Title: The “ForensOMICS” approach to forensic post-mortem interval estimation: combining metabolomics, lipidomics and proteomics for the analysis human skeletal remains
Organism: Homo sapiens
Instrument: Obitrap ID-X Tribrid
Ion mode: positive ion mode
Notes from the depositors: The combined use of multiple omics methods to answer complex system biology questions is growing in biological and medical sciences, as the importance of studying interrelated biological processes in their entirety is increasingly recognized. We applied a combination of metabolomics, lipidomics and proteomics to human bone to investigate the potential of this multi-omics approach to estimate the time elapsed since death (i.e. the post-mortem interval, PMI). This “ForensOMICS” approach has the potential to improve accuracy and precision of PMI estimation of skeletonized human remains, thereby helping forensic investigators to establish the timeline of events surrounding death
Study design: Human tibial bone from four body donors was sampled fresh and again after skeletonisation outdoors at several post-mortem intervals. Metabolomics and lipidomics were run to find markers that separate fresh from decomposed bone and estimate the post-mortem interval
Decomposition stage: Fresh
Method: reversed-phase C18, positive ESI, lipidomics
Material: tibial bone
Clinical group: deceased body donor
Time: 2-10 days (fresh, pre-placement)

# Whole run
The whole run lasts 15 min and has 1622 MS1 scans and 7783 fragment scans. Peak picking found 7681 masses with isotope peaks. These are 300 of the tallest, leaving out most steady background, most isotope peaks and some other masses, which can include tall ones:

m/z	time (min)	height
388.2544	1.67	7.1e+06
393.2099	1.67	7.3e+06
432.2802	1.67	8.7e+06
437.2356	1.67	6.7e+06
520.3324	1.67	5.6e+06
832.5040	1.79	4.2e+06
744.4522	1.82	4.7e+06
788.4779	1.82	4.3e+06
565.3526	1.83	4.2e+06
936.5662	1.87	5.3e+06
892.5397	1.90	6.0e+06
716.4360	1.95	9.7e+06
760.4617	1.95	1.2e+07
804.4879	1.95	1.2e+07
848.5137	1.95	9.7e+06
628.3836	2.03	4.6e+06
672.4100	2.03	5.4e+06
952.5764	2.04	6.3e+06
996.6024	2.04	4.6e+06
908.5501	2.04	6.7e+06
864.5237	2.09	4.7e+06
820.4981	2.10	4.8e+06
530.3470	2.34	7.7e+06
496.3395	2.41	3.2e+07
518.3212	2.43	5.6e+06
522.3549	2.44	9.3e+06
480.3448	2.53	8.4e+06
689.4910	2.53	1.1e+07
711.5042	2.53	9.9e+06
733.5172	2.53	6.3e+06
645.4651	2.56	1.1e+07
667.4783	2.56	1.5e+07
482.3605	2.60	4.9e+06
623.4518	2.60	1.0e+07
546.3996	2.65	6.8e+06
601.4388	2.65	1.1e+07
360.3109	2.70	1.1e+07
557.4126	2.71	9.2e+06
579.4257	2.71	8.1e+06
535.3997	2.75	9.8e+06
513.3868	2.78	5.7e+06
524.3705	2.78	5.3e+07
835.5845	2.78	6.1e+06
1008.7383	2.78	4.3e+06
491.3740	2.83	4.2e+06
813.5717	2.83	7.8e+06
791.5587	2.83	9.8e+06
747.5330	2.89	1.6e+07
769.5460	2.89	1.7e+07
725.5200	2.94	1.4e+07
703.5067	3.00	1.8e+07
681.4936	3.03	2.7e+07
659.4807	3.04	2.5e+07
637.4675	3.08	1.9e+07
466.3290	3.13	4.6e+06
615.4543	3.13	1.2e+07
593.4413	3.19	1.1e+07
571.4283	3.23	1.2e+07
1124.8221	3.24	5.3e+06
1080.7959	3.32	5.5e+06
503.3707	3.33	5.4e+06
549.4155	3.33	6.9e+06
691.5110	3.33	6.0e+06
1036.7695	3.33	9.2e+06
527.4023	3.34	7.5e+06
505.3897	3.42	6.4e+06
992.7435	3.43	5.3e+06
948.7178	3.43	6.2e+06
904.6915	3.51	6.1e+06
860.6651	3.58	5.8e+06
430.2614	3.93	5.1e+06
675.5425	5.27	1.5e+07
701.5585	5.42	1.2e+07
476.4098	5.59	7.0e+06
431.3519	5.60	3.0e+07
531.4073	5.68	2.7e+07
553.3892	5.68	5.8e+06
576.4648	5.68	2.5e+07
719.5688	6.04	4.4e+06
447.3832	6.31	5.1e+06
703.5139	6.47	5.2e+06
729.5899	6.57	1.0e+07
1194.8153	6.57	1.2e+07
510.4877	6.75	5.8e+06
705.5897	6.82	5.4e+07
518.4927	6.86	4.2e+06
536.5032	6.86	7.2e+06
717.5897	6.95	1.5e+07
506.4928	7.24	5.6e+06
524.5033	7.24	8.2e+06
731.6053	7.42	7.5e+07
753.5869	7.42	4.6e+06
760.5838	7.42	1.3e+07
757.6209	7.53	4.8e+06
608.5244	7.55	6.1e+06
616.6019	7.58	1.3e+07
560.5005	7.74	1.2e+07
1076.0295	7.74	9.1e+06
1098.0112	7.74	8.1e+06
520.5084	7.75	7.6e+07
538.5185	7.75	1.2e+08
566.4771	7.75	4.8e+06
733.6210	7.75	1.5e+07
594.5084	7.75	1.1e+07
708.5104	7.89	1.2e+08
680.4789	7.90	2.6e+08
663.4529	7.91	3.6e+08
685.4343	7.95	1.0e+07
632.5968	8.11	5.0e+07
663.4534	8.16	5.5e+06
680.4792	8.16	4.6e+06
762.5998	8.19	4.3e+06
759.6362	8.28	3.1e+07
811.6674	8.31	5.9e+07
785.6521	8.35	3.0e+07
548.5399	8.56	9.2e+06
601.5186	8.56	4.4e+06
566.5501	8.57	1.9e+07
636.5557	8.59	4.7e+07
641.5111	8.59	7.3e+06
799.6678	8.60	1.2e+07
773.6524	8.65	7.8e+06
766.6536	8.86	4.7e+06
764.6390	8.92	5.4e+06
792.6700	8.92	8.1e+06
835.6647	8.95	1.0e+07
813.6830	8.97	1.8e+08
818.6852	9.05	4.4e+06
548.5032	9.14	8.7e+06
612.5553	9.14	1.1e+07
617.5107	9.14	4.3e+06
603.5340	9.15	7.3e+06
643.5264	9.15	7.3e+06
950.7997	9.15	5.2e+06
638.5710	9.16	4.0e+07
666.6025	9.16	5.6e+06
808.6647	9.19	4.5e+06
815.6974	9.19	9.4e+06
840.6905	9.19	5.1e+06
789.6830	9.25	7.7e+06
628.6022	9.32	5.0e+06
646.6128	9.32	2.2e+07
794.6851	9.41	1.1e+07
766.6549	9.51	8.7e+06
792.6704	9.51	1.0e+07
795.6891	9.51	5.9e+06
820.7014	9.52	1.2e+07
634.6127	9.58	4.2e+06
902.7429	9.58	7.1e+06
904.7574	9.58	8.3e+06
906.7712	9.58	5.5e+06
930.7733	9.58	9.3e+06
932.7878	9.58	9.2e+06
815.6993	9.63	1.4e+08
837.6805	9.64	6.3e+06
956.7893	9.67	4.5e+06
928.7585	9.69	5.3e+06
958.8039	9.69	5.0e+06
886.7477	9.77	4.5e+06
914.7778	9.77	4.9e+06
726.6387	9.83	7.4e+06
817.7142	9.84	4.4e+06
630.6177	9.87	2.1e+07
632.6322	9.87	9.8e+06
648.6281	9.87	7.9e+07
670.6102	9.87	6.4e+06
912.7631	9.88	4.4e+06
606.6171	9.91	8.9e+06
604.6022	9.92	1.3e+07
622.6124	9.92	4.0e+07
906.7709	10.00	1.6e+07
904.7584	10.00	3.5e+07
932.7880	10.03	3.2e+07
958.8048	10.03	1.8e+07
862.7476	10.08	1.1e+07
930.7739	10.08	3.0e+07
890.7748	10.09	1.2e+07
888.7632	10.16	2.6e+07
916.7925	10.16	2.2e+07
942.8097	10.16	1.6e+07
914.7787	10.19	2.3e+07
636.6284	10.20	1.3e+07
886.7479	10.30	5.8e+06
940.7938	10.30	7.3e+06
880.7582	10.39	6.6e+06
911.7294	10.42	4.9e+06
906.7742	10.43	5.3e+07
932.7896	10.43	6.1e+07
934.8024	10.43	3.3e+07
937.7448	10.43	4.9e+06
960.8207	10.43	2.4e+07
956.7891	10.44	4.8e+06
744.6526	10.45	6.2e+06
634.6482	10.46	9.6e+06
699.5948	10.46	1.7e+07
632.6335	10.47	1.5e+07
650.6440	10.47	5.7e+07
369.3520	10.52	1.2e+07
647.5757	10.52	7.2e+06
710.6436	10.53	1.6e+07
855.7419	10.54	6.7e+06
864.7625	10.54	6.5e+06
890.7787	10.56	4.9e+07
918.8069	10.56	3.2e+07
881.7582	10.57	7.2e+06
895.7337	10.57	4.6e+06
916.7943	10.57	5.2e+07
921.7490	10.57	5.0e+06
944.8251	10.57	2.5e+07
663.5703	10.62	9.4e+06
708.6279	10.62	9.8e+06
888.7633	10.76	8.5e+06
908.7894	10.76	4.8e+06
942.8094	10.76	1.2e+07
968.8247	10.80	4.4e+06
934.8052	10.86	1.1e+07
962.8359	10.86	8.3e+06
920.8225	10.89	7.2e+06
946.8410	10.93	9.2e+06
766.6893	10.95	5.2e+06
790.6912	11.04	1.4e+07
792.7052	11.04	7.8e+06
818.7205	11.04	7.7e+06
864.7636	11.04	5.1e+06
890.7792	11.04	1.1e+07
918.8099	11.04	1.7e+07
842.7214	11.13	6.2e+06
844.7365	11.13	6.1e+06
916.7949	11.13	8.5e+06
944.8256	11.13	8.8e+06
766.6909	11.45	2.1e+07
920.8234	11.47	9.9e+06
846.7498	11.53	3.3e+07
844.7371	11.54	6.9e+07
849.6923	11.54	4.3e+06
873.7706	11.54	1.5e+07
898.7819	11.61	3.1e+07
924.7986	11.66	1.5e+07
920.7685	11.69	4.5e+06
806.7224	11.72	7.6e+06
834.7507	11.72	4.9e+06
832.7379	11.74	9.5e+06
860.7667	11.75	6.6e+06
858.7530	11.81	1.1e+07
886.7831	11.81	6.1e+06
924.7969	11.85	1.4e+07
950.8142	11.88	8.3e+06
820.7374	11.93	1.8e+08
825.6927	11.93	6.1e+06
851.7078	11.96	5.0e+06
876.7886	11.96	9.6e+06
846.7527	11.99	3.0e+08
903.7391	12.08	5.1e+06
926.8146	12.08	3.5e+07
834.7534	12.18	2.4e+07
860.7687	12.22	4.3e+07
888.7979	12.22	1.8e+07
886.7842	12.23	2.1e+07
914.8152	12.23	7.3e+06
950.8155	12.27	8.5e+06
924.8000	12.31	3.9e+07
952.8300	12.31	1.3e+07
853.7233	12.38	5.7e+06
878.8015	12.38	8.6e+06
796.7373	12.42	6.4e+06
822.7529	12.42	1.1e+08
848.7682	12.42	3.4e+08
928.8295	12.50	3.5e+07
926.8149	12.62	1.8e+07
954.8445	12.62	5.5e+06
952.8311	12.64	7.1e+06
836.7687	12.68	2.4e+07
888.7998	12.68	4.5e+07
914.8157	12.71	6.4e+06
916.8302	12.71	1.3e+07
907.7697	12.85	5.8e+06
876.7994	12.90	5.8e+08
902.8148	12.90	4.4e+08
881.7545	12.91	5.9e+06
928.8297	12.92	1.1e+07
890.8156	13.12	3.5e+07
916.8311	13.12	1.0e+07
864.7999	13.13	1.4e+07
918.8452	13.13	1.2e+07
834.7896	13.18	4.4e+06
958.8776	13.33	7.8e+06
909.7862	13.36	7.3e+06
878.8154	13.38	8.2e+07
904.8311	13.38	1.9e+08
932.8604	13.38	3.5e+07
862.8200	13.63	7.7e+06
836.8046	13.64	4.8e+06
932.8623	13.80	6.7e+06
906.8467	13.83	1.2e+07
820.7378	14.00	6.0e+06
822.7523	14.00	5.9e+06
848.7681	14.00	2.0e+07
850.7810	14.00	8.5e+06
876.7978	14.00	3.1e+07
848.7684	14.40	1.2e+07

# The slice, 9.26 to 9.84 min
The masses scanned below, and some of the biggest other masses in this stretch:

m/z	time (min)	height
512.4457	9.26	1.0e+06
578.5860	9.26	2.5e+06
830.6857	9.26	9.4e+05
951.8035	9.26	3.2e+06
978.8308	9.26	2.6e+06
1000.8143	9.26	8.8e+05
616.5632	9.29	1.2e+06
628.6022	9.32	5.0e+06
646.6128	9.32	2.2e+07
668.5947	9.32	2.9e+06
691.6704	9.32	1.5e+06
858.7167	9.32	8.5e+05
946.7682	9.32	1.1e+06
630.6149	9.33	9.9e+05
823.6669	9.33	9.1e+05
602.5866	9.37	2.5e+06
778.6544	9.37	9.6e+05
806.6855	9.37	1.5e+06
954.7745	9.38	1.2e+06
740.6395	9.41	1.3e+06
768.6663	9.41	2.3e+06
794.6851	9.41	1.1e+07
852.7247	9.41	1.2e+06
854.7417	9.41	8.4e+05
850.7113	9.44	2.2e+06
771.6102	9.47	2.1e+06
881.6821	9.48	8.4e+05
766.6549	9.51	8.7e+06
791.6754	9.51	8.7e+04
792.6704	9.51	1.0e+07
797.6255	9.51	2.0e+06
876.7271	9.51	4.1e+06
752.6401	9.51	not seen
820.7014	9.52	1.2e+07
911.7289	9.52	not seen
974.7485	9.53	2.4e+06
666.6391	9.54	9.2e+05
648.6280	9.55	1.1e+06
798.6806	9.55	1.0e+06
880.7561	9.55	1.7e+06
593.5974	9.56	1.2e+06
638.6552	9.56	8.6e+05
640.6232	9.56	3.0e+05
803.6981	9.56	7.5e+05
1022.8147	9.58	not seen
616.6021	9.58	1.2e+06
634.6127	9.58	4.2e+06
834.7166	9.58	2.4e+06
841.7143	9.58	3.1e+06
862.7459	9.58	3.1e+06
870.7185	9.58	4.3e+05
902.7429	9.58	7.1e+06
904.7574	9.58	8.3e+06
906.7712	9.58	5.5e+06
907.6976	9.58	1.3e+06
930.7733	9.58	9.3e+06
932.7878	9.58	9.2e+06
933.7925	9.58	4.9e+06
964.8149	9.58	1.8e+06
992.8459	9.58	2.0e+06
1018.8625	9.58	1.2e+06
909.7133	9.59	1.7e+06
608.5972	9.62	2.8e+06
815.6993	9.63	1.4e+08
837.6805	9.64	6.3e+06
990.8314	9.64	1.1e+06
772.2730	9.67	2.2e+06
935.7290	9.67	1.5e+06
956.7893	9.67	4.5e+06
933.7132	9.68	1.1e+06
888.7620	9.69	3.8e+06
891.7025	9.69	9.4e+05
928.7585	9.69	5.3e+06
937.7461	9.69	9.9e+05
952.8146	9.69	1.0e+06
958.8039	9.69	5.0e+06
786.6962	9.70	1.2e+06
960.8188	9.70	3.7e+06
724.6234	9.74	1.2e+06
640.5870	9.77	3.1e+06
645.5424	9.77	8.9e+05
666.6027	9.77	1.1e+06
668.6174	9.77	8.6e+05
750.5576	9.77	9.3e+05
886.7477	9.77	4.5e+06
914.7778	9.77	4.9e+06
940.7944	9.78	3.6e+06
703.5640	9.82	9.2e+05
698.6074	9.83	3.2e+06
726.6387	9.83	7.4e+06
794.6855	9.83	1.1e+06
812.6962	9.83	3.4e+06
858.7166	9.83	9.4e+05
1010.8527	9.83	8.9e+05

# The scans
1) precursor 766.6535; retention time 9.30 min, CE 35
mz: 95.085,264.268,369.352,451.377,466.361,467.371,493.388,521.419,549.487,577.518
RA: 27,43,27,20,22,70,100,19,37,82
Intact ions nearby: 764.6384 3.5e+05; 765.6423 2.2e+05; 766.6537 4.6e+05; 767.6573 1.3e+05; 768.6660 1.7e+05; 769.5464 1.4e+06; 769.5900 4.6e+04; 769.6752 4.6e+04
Composition C46H88NO7+; not identified further. Estimated probability 0.97. Class: Glycerolipids. This scan alone may not settle the call.
Annotated peaks:
95.085 C7H11+
264.268 C18H34N+
451.377 C28H51O4+
467.371 C28H51O5+
493.388 C30H53O5+
521.419 C32H57O5+
549.487 C35H65O4+
577.518 C37H69O4+

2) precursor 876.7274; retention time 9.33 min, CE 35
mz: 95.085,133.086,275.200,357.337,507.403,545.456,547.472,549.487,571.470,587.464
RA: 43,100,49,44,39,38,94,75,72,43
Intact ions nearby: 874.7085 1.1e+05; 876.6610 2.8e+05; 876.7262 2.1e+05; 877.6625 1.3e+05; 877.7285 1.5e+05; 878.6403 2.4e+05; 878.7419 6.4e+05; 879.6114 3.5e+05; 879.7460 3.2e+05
Tentative composition C53H98NO8+. The spectrum may be mixed.
Annotated peaks:
95.085 C7H11+
275.200 C18H27O2+
357.337 C22H45O3+
507.403 C31H55O5+
545.456 C35H61O4+
547.472 C35H63O4+
549.487 C35H65O4+
571.470 C37H63O4+
587.464 C37H63O5+

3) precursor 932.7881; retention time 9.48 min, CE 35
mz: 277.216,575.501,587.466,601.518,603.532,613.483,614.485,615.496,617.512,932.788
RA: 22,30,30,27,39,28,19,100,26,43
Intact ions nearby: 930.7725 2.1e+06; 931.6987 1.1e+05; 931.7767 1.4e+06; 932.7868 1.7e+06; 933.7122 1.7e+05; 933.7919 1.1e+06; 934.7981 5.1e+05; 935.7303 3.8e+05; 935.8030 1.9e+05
Tentative composition C57H106NO8+.
Annotated peaks:
277.216 C18H29O2+
575.501 C37H67O4+
587.466 C37H63O5+
601.518 C39H69O4+
603.532 C39H71O4+
615.496 C39H67O5+
617.512 C39H69O5+
932.788 C57H106NO8+ precursor

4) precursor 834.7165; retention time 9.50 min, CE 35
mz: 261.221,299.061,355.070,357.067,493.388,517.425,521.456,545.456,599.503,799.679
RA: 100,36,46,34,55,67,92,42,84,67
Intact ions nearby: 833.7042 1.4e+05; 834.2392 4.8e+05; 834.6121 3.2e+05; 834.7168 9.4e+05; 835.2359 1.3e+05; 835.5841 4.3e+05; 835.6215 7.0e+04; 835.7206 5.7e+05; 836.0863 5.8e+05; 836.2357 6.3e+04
Tentative composition C51H96NO7+.
Annotated peaks:
261.221 C18H29O+
493.388 C30H53O5+
517.425 C33H57O4+
521.456 C33H61O4+
545.456 C35H61O4+
799.679 C51H91O6+

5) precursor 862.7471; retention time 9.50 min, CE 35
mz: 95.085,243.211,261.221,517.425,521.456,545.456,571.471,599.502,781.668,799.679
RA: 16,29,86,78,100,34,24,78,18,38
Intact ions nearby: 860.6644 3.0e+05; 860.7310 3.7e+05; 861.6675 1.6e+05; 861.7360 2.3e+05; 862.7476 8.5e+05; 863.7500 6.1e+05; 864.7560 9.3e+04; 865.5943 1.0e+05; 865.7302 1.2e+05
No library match. Formula: undetermined. Low-mass fragments fit 95.085 C7H11+.

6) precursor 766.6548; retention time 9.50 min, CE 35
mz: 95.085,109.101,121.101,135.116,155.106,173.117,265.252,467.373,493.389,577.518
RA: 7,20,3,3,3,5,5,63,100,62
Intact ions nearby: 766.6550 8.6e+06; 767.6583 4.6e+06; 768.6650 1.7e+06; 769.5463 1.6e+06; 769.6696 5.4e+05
Tentative composition C46H88NO7+.
Annotated peaks:
95.085 C7H11+
109.101 C8H13+
173.117 C9H17O3+
265.252 C18H33O+
467.373 C28H51O5+
493.389 C30H53O5+
577.518 C37H69O4+

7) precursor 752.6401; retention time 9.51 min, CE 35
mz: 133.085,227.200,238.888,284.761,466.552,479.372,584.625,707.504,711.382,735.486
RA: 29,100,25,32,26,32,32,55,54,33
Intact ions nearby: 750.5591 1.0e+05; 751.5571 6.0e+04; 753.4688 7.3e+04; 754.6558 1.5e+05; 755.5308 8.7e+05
Tentative composition C45H86NO7+. This scan alone may not settle the call.

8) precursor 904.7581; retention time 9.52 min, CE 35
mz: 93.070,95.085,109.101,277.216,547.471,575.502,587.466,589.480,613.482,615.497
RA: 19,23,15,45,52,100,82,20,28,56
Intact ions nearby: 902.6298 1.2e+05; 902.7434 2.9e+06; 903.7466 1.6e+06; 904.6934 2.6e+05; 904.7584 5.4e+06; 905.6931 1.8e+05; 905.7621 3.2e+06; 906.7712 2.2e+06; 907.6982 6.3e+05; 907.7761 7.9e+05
Tentative composition C55H102NO8+.
Annotated peaks:
93.070 C7H9+
95.085 C7H11+
109.101 C8H13+
277.216 C18H29O2+
547.471 C35H63O4+
575.502 C37H67O4+
587.466 C37H63O5+
589.480 C37H65O5+
615.497 C39H67O5+

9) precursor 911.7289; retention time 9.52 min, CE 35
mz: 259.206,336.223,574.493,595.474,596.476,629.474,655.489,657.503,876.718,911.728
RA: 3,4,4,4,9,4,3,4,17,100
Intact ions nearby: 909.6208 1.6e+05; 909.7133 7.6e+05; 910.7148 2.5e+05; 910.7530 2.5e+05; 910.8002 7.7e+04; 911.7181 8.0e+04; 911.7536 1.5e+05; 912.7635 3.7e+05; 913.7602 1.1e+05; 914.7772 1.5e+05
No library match. Formula: undetermined.

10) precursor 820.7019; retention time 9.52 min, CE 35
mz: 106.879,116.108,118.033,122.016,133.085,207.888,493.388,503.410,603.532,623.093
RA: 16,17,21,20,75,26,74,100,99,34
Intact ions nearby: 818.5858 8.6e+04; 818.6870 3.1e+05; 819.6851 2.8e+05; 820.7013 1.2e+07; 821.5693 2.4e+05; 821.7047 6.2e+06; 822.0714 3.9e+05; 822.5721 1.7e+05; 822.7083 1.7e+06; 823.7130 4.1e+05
Tentative composition C50H94NO7+. Estimated probability 0.50.
Annotated peaks:
493.388 C30H53O5+
503.410 C32H55O4+
603.532 C39H71O4+

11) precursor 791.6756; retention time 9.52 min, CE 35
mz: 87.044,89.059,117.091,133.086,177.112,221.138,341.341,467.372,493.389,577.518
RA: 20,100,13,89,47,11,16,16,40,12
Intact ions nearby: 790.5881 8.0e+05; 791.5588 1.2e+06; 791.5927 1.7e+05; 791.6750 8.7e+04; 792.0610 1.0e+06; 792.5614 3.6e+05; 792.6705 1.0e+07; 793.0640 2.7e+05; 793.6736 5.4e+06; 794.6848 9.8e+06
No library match. Formula: undetermined. Low-mass fragments fit 117.091 C6H13O2+, 89.059 C4H9O2+, 87.044 C4H7O2+. The spectrum may be mixed.

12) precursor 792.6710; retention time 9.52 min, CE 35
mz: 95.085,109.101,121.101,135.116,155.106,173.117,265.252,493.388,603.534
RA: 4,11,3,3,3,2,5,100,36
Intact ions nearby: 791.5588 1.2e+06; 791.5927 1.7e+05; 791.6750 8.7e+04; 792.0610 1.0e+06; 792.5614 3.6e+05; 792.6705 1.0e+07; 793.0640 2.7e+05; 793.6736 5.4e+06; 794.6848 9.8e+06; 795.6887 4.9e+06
Ion C48H90NO7+, likely [M+NH4]+ of C48H86O7; structure open. Estimated probability 0.97.
Annotated peaks:
95.085 C7H11+
109.101 C8H13+
265.252 C18H33O+
493.388 C30H53O5+
603.534 C39H71O4+

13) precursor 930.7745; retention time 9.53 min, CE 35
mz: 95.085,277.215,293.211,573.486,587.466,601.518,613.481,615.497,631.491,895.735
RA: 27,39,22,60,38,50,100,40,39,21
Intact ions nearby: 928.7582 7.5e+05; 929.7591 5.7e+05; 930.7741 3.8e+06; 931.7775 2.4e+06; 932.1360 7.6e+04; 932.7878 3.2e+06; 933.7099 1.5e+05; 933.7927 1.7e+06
Tentative composition C57H104NO8+.
Annotated peaks:
95.085 C7H11+
277.215 C18H29O2+
293.211 C18H29O3+
573.486 C37H65O4+
587.466 C37H63O5+
601.518 C39H69O4+
613.481 C39H65O5+
615.497 C39H67O5+
631.491 C39H67O6+
895.735 C57H99O7+

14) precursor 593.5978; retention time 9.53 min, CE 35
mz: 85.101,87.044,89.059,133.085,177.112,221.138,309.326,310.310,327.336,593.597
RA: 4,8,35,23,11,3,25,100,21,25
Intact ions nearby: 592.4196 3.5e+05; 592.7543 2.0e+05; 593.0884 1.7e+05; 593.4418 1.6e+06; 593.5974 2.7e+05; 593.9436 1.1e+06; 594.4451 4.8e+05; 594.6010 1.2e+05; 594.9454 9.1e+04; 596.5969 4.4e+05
[M+H]+ of C38H76N2O2; a weak lead is CCCCCCCCCCCCCCCCCC(=O)NCCNC(=O)CCCCCCCCCCCCCCCCC or something close to it. Estimated probability 0.64. Class: Fatty Acyls. The spectrum may be mixed.
Annotated peaks:
85.101 C6H13+
87.044 C4H7O2+
309.326 C20H41N2+
310.310 C20H40NO+
327.336 C20H43N2O+
593.597 C38H77N2O2+ precursor

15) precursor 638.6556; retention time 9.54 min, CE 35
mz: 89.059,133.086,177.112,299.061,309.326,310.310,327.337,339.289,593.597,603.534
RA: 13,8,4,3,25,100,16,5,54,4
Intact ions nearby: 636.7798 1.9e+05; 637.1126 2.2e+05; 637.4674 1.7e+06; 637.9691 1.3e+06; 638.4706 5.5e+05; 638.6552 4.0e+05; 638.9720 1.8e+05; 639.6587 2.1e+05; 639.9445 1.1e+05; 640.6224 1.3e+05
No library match. Formula candidates: C40H84N3O2+, score 0.27. Losses from the precursor: C2H7N to 593.597. Low-mass fragments fit 89.059 C4H9O2+. The spectrum may be mixed.

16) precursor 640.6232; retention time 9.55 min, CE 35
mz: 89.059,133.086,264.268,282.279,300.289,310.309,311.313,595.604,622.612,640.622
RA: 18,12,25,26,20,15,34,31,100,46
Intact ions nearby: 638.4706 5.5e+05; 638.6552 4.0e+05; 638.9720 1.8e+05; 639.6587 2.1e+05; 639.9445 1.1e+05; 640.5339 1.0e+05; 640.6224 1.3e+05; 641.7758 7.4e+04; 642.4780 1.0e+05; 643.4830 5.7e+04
Ion C40H82NO4+, likely [M+H]+ of C40H81NO4; structure open. Estimated probability 0.98. Class: Sphingolipids.
Annotated peaks:
264.268 C18H34N+
282.279 C18H36NO+
300.289 C18H38NO2+
310.309 C20H40NO+
622.612 C40H80NO3+
640.622 C40H82NO4+ precursor

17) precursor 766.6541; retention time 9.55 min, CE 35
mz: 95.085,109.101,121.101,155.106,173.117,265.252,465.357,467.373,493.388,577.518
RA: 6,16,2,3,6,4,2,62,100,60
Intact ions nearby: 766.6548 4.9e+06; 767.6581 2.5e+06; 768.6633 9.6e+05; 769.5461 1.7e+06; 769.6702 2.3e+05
Tentative composition C46H88NO7+.
Annotated peaks:
95.085 C7H11+
109.101 C8H13+
173.117 C9H17O3+
265.252 C18H33O+
467.373 C28H51O5+
493.388 C30H53O5+
577.518 C37H69O4+

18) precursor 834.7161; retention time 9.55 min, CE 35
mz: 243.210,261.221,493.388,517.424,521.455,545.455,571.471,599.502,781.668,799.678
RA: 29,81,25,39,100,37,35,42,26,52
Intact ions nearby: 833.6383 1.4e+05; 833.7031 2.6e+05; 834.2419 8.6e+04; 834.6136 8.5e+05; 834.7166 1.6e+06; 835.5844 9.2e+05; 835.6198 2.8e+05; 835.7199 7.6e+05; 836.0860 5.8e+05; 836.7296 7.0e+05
Tentative composition C51H96NO7+.
Annotated peaks:
243.210 C18H27+
261.221 C18H29O+
493.388 C30H53O5+
517.424 C33H57O4+
521.455 C33H61O4+
545.455 C35H61O4+
781.668 C51H89O5+
799.678 C51H91O6+

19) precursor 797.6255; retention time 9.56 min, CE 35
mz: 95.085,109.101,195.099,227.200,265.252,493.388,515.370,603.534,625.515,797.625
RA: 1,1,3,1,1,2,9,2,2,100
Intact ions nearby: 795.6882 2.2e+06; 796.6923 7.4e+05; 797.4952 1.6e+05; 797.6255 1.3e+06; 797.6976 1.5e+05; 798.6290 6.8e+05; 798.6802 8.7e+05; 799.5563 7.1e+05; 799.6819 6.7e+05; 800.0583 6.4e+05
Appears at about the same time as scan 12, and together they fit one molecule, C48H86O7, as [M+NH4]+ there and [M+Na]+ here. The ion is then C48H86NaO7+.
Annotated peaks:
95.085 C7H11+
109.101 C8H13+
195.099 C9H16NaO3+
227.200 C14H27O2+
265.252 C18H33O+
493.388 C30H53O5+
603.534 C39H71O4+
797.625 C48H86NaO7+ precursor

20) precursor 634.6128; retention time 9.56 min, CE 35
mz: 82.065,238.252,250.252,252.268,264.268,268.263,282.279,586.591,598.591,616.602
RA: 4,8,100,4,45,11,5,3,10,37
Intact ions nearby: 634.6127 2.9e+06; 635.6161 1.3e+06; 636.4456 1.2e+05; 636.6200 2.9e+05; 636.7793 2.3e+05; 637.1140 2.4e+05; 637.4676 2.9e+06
Fragments are those of a ceramide. Mass fits Cer 41:2;O2, C41H79NO3, as [M+H]+.
Annotated peaks:
82.065 C5H8N+
238.252 C16H32N+
250.252 C17H32N+
264.268 C18H34N+
268.263 C17H34NO+
282.279 C18H36NO+
598.591 C41H76NO+
616.602 C41H78NO2+

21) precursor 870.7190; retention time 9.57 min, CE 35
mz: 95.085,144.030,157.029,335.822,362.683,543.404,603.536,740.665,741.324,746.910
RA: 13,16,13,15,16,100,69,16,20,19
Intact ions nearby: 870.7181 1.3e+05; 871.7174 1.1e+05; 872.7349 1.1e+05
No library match. Formula: undetermined. Low-mass fragments fit 95.085 C7H11+.

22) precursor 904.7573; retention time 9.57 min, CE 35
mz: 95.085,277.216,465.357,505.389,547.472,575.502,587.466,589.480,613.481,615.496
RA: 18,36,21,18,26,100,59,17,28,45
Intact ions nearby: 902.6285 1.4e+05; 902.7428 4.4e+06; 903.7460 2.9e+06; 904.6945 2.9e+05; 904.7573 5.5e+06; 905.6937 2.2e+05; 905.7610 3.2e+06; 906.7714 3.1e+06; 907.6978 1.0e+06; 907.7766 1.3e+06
Tentative composition C55H102NO8+.
Annotated peaks:
95.085 C7H11+
277.216 C18H29O2+
465.357 C28H49O5+
505.389 C31H53O5+
547.472 C35H63O4+
575.502 C37H67O4+
587.466 C37H63O5+
589.480 C37H65O5+
615.496 C39H67O5+

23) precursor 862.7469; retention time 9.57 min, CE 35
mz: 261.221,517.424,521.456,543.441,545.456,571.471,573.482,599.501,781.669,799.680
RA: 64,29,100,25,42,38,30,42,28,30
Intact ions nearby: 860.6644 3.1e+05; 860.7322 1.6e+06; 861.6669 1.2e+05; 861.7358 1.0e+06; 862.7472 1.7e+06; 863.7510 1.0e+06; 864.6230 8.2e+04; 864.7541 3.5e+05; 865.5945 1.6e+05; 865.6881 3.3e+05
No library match. Formula: undetermined.

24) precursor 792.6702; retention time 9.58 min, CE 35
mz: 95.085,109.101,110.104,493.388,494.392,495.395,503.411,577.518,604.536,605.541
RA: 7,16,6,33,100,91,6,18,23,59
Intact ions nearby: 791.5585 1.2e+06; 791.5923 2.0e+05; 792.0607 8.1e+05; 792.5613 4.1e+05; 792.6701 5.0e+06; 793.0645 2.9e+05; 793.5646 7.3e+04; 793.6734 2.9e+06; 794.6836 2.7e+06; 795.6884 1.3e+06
Tentative composition C48H90NO7+.

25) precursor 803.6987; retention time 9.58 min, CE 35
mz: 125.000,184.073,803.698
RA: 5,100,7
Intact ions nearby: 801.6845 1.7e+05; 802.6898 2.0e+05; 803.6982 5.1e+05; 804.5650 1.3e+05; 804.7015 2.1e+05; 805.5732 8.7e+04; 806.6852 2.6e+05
Ion C46H96N2O6P+, likely [M+H]+ of C46H95N2O6P; structure open. Estimated probability 1.00. Class: Sphingolipids.
Annotated peaks:
125.000 C2H6O4P+
184.073 C5H15NO4P+
803.698 C46H96N2O6P+ precursor

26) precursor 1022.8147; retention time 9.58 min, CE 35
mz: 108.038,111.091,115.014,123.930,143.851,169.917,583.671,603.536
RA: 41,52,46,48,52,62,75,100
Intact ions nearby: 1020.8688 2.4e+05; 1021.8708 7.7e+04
Tentative composition C67H108NO6+. This scan alone may not settle the call.

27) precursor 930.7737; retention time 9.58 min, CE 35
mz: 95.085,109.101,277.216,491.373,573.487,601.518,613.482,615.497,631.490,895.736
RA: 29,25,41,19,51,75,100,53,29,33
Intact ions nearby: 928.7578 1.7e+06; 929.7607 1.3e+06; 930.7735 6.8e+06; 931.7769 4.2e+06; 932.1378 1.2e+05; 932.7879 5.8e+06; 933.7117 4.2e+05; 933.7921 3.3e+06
Tentative composition C57H104NO8+.
Annotated peaks:
95.085 C7H11+
109.101 C8H13+
277.216 C18H29O2+
491.373 C30H51O5+
573.487 C37H65O4+
601.518 C39H69O4+
613.482 C39H65O5+
615.497 C39H67O5+
631.490 C39H67O6+
895.736 C57H99O7+

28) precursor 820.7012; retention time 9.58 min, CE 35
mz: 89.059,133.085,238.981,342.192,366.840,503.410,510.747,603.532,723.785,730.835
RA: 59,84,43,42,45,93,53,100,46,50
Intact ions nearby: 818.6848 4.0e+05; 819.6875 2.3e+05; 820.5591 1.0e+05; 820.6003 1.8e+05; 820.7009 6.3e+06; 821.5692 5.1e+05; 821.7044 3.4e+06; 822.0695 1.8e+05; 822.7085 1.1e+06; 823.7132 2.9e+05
Composition C50H94NO7+; not identified further. This scan alone may not settle the call.

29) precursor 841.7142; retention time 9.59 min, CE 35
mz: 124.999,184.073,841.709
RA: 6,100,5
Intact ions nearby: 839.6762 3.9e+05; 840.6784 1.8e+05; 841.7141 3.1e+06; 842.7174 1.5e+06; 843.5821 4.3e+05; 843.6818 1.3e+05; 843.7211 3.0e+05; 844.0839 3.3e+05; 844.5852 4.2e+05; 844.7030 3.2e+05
Lipid SM 44:2;O2 (C49H97N2O6P, [M+H]+); chains and positions are not fixed. Estimated probability 1.00.
Annotated peaks:
124.999 C2H6O4P+
184.073 C5H15NO4P+
841.709 C49H98N2O6P+ precursor

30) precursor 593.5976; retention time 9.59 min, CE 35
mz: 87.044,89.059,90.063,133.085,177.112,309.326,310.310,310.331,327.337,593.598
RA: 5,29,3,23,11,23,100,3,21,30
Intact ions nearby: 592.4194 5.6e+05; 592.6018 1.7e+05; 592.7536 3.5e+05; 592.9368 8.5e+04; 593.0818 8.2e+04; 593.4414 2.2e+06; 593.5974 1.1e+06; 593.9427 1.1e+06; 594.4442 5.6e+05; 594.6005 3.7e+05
[M+H]+ of C38H76N2O2; a weak lead is CCCCCCCCCCCCCCCCCC(=O)NCCNC(=O)CCCCCCCCCCCCCCCCC or something close to it. Estimated probability 0.64. The spectrum may be mixed.
Annotated peaks:
87.044 C4H7O2+
309.326 C20H41N2+
310.310 C20H40NO+
327.337 C20H43N2O+
593.598 C38H77N2O2+ precursor

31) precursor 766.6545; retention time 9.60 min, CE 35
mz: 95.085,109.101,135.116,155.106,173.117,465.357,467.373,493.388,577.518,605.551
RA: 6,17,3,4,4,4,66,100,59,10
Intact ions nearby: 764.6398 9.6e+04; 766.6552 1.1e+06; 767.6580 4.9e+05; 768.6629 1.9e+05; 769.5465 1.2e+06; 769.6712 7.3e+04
Tentative composition C46H88NO7+.
Annotated peaks:
95.085 C7H11+
109.101 C8H13+
155.106 C9H15O2+
173.117 C9H17O3+
465.357 C28H49O5+
467.373 C28H51O5+
493.388 C30H53O5+
577.518 C37H69O4+

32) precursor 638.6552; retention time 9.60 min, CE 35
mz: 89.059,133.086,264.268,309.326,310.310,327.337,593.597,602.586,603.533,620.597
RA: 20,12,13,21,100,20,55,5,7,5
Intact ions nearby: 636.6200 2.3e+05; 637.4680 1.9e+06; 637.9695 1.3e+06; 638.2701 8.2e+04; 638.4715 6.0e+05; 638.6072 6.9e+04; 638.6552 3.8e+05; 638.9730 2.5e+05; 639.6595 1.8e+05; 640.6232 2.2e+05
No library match. Formula: undetermined. Losses from the precursor: C2H7N to 593.597. Low-mass fragments fit 89.059 C4H9O2+. The spectrum may be mixed.

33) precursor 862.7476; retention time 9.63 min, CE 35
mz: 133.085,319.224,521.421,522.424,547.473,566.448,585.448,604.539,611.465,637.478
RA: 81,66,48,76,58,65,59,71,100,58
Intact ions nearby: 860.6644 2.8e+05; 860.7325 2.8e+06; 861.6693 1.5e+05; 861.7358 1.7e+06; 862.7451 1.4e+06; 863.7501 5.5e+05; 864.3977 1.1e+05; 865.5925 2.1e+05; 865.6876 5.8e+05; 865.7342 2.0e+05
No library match. Formula: undetermined.

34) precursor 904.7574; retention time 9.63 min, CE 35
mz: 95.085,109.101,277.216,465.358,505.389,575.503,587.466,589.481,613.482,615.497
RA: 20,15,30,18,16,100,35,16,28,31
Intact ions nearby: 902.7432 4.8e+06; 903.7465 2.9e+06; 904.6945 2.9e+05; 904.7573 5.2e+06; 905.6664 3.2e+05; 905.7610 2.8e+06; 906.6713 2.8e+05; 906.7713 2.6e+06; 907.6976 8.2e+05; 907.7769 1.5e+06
Tentative composition C55H102NO8+.
Annotated peaks:
95.085 C7H11+
109.101 C8H13+
277.216 C18H29O2+
465.358 C28H49O5+
505.389 C31H53O5+
575.503 C37H67O4+
587.466 C37H63O5+
589.481 C37H65O5+
615.497 C39H67O5+

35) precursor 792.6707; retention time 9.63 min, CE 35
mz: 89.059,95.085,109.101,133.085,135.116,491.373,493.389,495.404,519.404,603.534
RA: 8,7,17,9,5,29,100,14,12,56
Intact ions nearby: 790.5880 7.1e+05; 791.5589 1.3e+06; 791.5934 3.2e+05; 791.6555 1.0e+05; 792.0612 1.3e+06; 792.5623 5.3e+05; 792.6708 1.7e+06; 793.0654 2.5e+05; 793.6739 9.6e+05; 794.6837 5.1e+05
Tentative composition C48H90NO7+. The spectrum may be mixed.
Annotated peaks:
95.085 C7H11+
109.101 C8H13+
135.116 C10H15+
491.373 C30H51O5+
493.389 C30H53O5+
495.404 C30H55O5+
519.404 C32H55O5+
603.534 C39H71O4+

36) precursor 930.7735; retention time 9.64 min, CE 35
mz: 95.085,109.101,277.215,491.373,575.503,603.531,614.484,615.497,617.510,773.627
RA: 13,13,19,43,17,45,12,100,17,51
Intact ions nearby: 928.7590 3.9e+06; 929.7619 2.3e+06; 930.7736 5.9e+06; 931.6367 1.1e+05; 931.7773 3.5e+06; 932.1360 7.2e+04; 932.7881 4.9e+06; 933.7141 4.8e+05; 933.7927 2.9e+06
Tentative composition C57H104NO8+.
Annotated peaks:
95.085 C7H11+
109.101 C8H13+
277.215 C18H29O2+
491.373 C30H51O5+
575.503 C37H67O4+
603.531 C39H71O4+
615.497 C39H67O5+
617.510 C39H69O5+
773.627 C48H85O7+

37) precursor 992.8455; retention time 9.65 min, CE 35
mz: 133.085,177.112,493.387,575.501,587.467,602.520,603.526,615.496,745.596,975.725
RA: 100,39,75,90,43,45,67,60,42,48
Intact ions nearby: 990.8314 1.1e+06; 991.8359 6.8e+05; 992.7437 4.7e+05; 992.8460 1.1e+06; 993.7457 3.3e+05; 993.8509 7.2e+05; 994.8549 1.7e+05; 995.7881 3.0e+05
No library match. Formula: undetermined.

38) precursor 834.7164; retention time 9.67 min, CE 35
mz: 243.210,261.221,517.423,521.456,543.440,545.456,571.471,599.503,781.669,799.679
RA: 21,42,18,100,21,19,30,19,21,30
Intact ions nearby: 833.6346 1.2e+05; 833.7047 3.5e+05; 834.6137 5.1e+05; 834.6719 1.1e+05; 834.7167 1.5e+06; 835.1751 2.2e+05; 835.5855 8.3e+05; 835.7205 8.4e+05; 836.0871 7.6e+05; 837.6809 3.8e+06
Tentative composition C51H96NO7+.
Annotated peaks:
243.210 C18H27+
261.221 C18H29O+
517.423 C33H57O4+
521.456 C33H61O4+
545.456 C35H61O4+
781.669 C51H89O5+
799.679 C51H91O6+

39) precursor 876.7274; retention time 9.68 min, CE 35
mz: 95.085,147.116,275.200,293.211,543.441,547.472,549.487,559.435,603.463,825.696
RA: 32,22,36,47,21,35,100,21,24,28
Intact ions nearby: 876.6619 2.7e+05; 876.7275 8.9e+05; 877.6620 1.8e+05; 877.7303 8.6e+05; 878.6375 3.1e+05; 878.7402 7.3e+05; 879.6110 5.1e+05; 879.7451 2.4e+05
Tentative composition C53H98NO8+.
Annotated peaks:
95.085 C7H11+
147.116 C11H15+
275.200 C18H27O2+
293.211 C18H29O3+
543.441 C35H59O4+
547.472 C35H63O4+
549.487 C35H65O4+
559.435 C35H59O5+

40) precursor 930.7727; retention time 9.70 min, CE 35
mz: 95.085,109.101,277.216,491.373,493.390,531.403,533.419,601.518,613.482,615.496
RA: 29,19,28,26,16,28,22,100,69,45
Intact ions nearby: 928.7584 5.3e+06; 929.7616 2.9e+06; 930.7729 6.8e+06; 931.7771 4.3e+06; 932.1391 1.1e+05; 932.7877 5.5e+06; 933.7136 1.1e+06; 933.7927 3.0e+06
Tentative composition C57H104NO8+.
Annotated peaks:
95.085 C7H11+
109.101 C8H13+
277.216 C18H29O2+
491.373 C30H51O5+
493.390 C33H51NO2+•
531.403 C33H55O5+
533.419 C33H57O5+
601.518 C39H69O4+
613.482 C39H65O5+
615.496 C39H67O5+

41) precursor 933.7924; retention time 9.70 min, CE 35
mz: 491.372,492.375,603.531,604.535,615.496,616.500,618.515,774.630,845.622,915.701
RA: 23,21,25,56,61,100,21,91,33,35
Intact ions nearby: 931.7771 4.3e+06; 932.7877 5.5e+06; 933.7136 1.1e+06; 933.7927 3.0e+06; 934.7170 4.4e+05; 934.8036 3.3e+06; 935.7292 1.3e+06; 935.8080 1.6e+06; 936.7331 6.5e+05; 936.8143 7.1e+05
Composition C57H106NO8+; not identified further. The selected precursor is its M+1 isotope peak.

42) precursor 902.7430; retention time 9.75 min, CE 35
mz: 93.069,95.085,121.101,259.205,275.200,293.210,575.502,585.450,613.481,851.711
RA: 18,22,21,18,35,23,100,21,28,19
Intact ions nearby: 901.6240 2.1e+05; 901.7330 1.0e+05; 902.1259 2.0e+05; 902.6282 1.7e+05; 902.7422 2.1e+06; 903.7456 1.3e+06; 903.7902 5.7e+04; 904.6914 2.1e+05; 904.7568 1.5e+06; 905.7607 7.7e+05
Tentative composition C55H100NO8+.
Annotated peaks:
93.069 C7H9+
95.085 C7H11+
121.101 C9H13+
259.205 C18H27O+
275.200 C18H27O2+
293.210 C18H29O3+
575.502 C37H67O4+
585.450 C37H61O5+
613.481 C39H65O5+

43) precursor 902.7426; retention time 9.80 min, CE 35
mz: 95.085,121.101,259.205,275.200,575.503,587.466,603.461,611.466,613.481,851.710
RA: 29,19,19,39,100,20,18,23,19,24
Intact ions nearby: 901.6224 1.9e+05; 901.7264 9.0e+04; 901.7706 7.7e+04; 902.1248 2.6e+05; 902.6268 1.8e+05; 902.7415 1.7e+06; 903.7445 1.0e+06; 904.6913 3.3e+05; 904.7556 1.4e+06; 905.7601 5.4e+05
Tentative composition C55H100NO8+.
Annotated peaks:
95.085 C7H11+
121.101 C9H13+
259.205 C18H27O+
275.200 C18H27O2+
575.503 C37H67O4+
587.466 C37H63O5+
603.461 C37H63O6+
613.481 C39H65O5+

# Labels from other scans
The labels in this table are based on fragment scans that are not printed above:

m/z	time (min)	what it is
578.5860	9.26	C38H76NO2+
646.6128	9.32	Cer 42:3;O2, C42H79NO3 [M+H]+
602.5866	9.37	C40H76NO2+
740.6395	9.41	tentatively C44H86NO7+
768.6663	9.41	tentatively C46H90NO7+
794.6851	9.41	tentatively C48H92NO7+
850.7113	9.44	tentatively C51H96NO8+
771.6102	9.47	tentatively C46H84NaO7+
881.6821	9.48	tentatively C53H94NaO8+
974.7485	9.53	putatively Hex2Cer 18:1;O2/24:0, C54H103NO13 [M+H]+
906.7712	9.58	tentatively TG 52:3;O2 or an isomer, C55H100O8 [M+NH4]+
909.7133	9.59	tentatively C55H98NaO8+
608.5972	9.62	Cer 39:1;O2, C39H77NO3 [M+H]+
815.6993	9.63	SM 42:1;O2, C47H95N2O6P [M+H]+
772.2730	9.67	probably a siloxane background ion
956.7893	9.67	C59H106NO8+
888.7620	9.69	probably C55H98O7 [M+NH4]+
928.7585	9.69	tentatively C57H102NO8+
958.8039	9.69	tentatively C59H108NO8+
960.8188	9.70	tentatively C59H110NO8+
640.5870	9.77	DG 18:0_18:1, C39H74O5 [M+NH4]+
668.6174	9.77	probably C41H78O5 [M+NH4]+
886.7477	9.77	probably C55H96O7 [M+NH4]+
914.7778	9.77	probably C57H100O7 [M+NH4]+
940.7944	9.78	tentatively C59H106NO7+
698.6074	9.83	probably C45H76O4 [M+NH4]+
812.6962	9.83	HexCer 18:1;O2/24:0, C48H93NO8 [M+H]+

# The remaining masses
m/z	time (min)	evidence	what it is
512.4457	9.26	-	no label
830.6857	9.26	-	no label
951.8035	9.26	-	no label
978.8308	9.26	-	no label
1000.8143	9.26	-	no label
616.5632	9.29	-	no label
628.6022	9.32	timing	probably [M+H-H2O]+ of the molecule that gives 646.6128 (Cer 42:3;O2)
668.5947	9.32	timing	probably [M+Na]+ of the molecule that gives 646.6128 (Cer 42:3;O2)
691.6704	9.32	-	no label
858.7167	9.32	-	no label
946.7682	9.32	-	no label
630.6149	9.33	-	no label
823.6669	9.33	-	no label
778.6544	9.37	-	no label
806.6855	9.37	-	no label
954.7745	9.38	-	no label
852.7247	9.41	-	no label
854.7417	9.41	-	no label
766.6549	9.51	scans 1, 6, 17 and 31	probably C46H88NO7+
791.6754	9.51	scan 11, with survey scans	probably an isotope peak of 789.6806
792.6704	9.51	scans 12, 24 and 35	probably C48H86O7 [M+NH4]+
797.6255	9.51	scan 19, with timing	probably [M+Na]+ of the molecule that gives 792.6704 (C48H86O7)
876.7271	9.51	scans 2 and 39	tentatively C53H98NO8+ (the spectrum may be mixed)
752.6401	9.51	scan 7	tentatively C45H86NO7+ (not in the survey scan, so doubtful)
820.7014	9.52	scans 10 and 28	tentatively C50H94NO7+
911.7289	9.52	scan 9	no label
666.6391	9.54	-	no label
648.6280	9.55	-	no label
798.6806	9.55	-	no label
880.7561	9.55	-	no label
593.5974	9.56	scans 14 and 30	tentatively CCCCCCCCCCCCCCCCCC(=O)NCCNC(=O)CCCCCCCCCCCCCCCCC or an isomer, C38H76N2O2 [M+H]+ (the spectrum may be mixed), usually a lab contaminant
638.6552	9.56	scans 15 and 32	no label
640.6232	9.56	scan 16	probably C40H81NO4 [M+H]+
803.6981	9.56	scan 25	probably C46H95N2O6P [M+H]+
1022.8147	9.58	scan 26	tentatively C67H108NO6+ (not in the survey scan, so doubtful)
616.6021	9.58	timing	probably [M+H-H2O]+ of the molecule that gives 634.6127 (Cer 41:2;O2)
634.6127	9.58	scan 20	Cer 41:2;O2, C41H79NO3 [M+H]+
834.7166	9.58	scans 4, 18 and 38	tentatively C51H96NO7+
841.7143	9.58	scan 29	SM 44:2;O2, C49H97N2O6P [M+H]+
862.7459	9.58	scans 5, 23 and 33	no label
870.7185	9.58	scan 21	no label
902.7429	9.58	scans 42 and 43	tentatively C55H100NO8+
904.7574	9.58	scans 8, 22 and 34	tentatively C55H102NO8+
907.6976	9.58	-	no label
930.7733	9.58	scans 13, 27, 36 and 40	tentatively C57H104NO8+
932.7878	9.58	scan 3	tentatively C57H106NO8+
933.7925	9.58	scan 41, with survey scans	probably an isotope peak of 932.7878
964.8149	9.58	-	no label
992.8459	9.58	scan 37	no label
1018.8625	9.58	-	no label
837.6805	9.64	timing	probably [M+Na]+ of the molecule that gives 815.6993 (SM 42:1;O2)
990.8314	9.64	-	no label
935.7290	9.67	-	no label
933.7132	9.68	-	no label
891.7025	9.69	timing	probably [M+Na]+ of the molecule that gives 886.7477 (C55H96O7)
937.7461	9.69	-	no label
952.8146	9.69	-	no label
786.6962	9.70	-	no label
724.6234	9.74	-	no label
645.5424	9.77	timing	probably [M+Na]+ of the molecule that gives 640.5870 (DG 18:0_18:1)
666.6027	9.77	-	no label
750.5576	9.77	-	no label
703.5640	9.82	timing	probably [M+Na]+ of the molecule that gives 698.6074 (C45H76O4)
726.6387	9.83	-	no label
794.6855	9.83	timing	probably [M+H-H2O]+ of the molecule that gives 812.6962 (HexCer 18:1;O2/24:0)
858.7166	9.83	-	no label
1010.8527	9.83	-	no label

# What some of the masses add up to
- At 9.32 min, 3 masses probably come from one molecule, Cer 42:3;O2 (C42H79NO3): 646.6128 [M+H]+, 668.5947 [M+Na]+ and 628.6022 [M+H-H2O]+.
- At 9.51 min, 2 masses probably come from one molecule, C48H86O7: 792.6704 [M+NH4]+ and 797.6255 [M+Na]+.
- At 9.58 min, 2 masses probably come from one molecule, Cer 41:2;O2 (C41H79NO3): 634.6127 [M+H]+ and 616.6021 [M+H-H2O]+.
- At 9.63 min, 2 masses probably come from one molecule, SM 42:1;O2 (C47H95N2O6P): 815.6993 [M+H]+ and 837.6805 [M+Na]+.
- At 9.77 min, 2 masses probably come from one molecule, DG 18:0_18:1 (C39H74O5): 640.5870 [M+NH4]+ and 645.5424 [M+Na]+.
- At 9.77 min, 2 masses probably come from one molecule, C55H96O7: 886.7477 [M+NH4]+ and 891.7025 [M+Na]+.
- At 9.83 min, 2 masses probably come from one molecule, HexCer 18:1;O2/24:0 (C48H93NO8): 812.6962 [M+H]+ and 794.6855 [M+H-H2O]+.
- At 9.83 min, 2 masses probably come from one molecule, C45H76O4: 698.6074 [M+NH4]+ and 703.5640 [M+Na]+.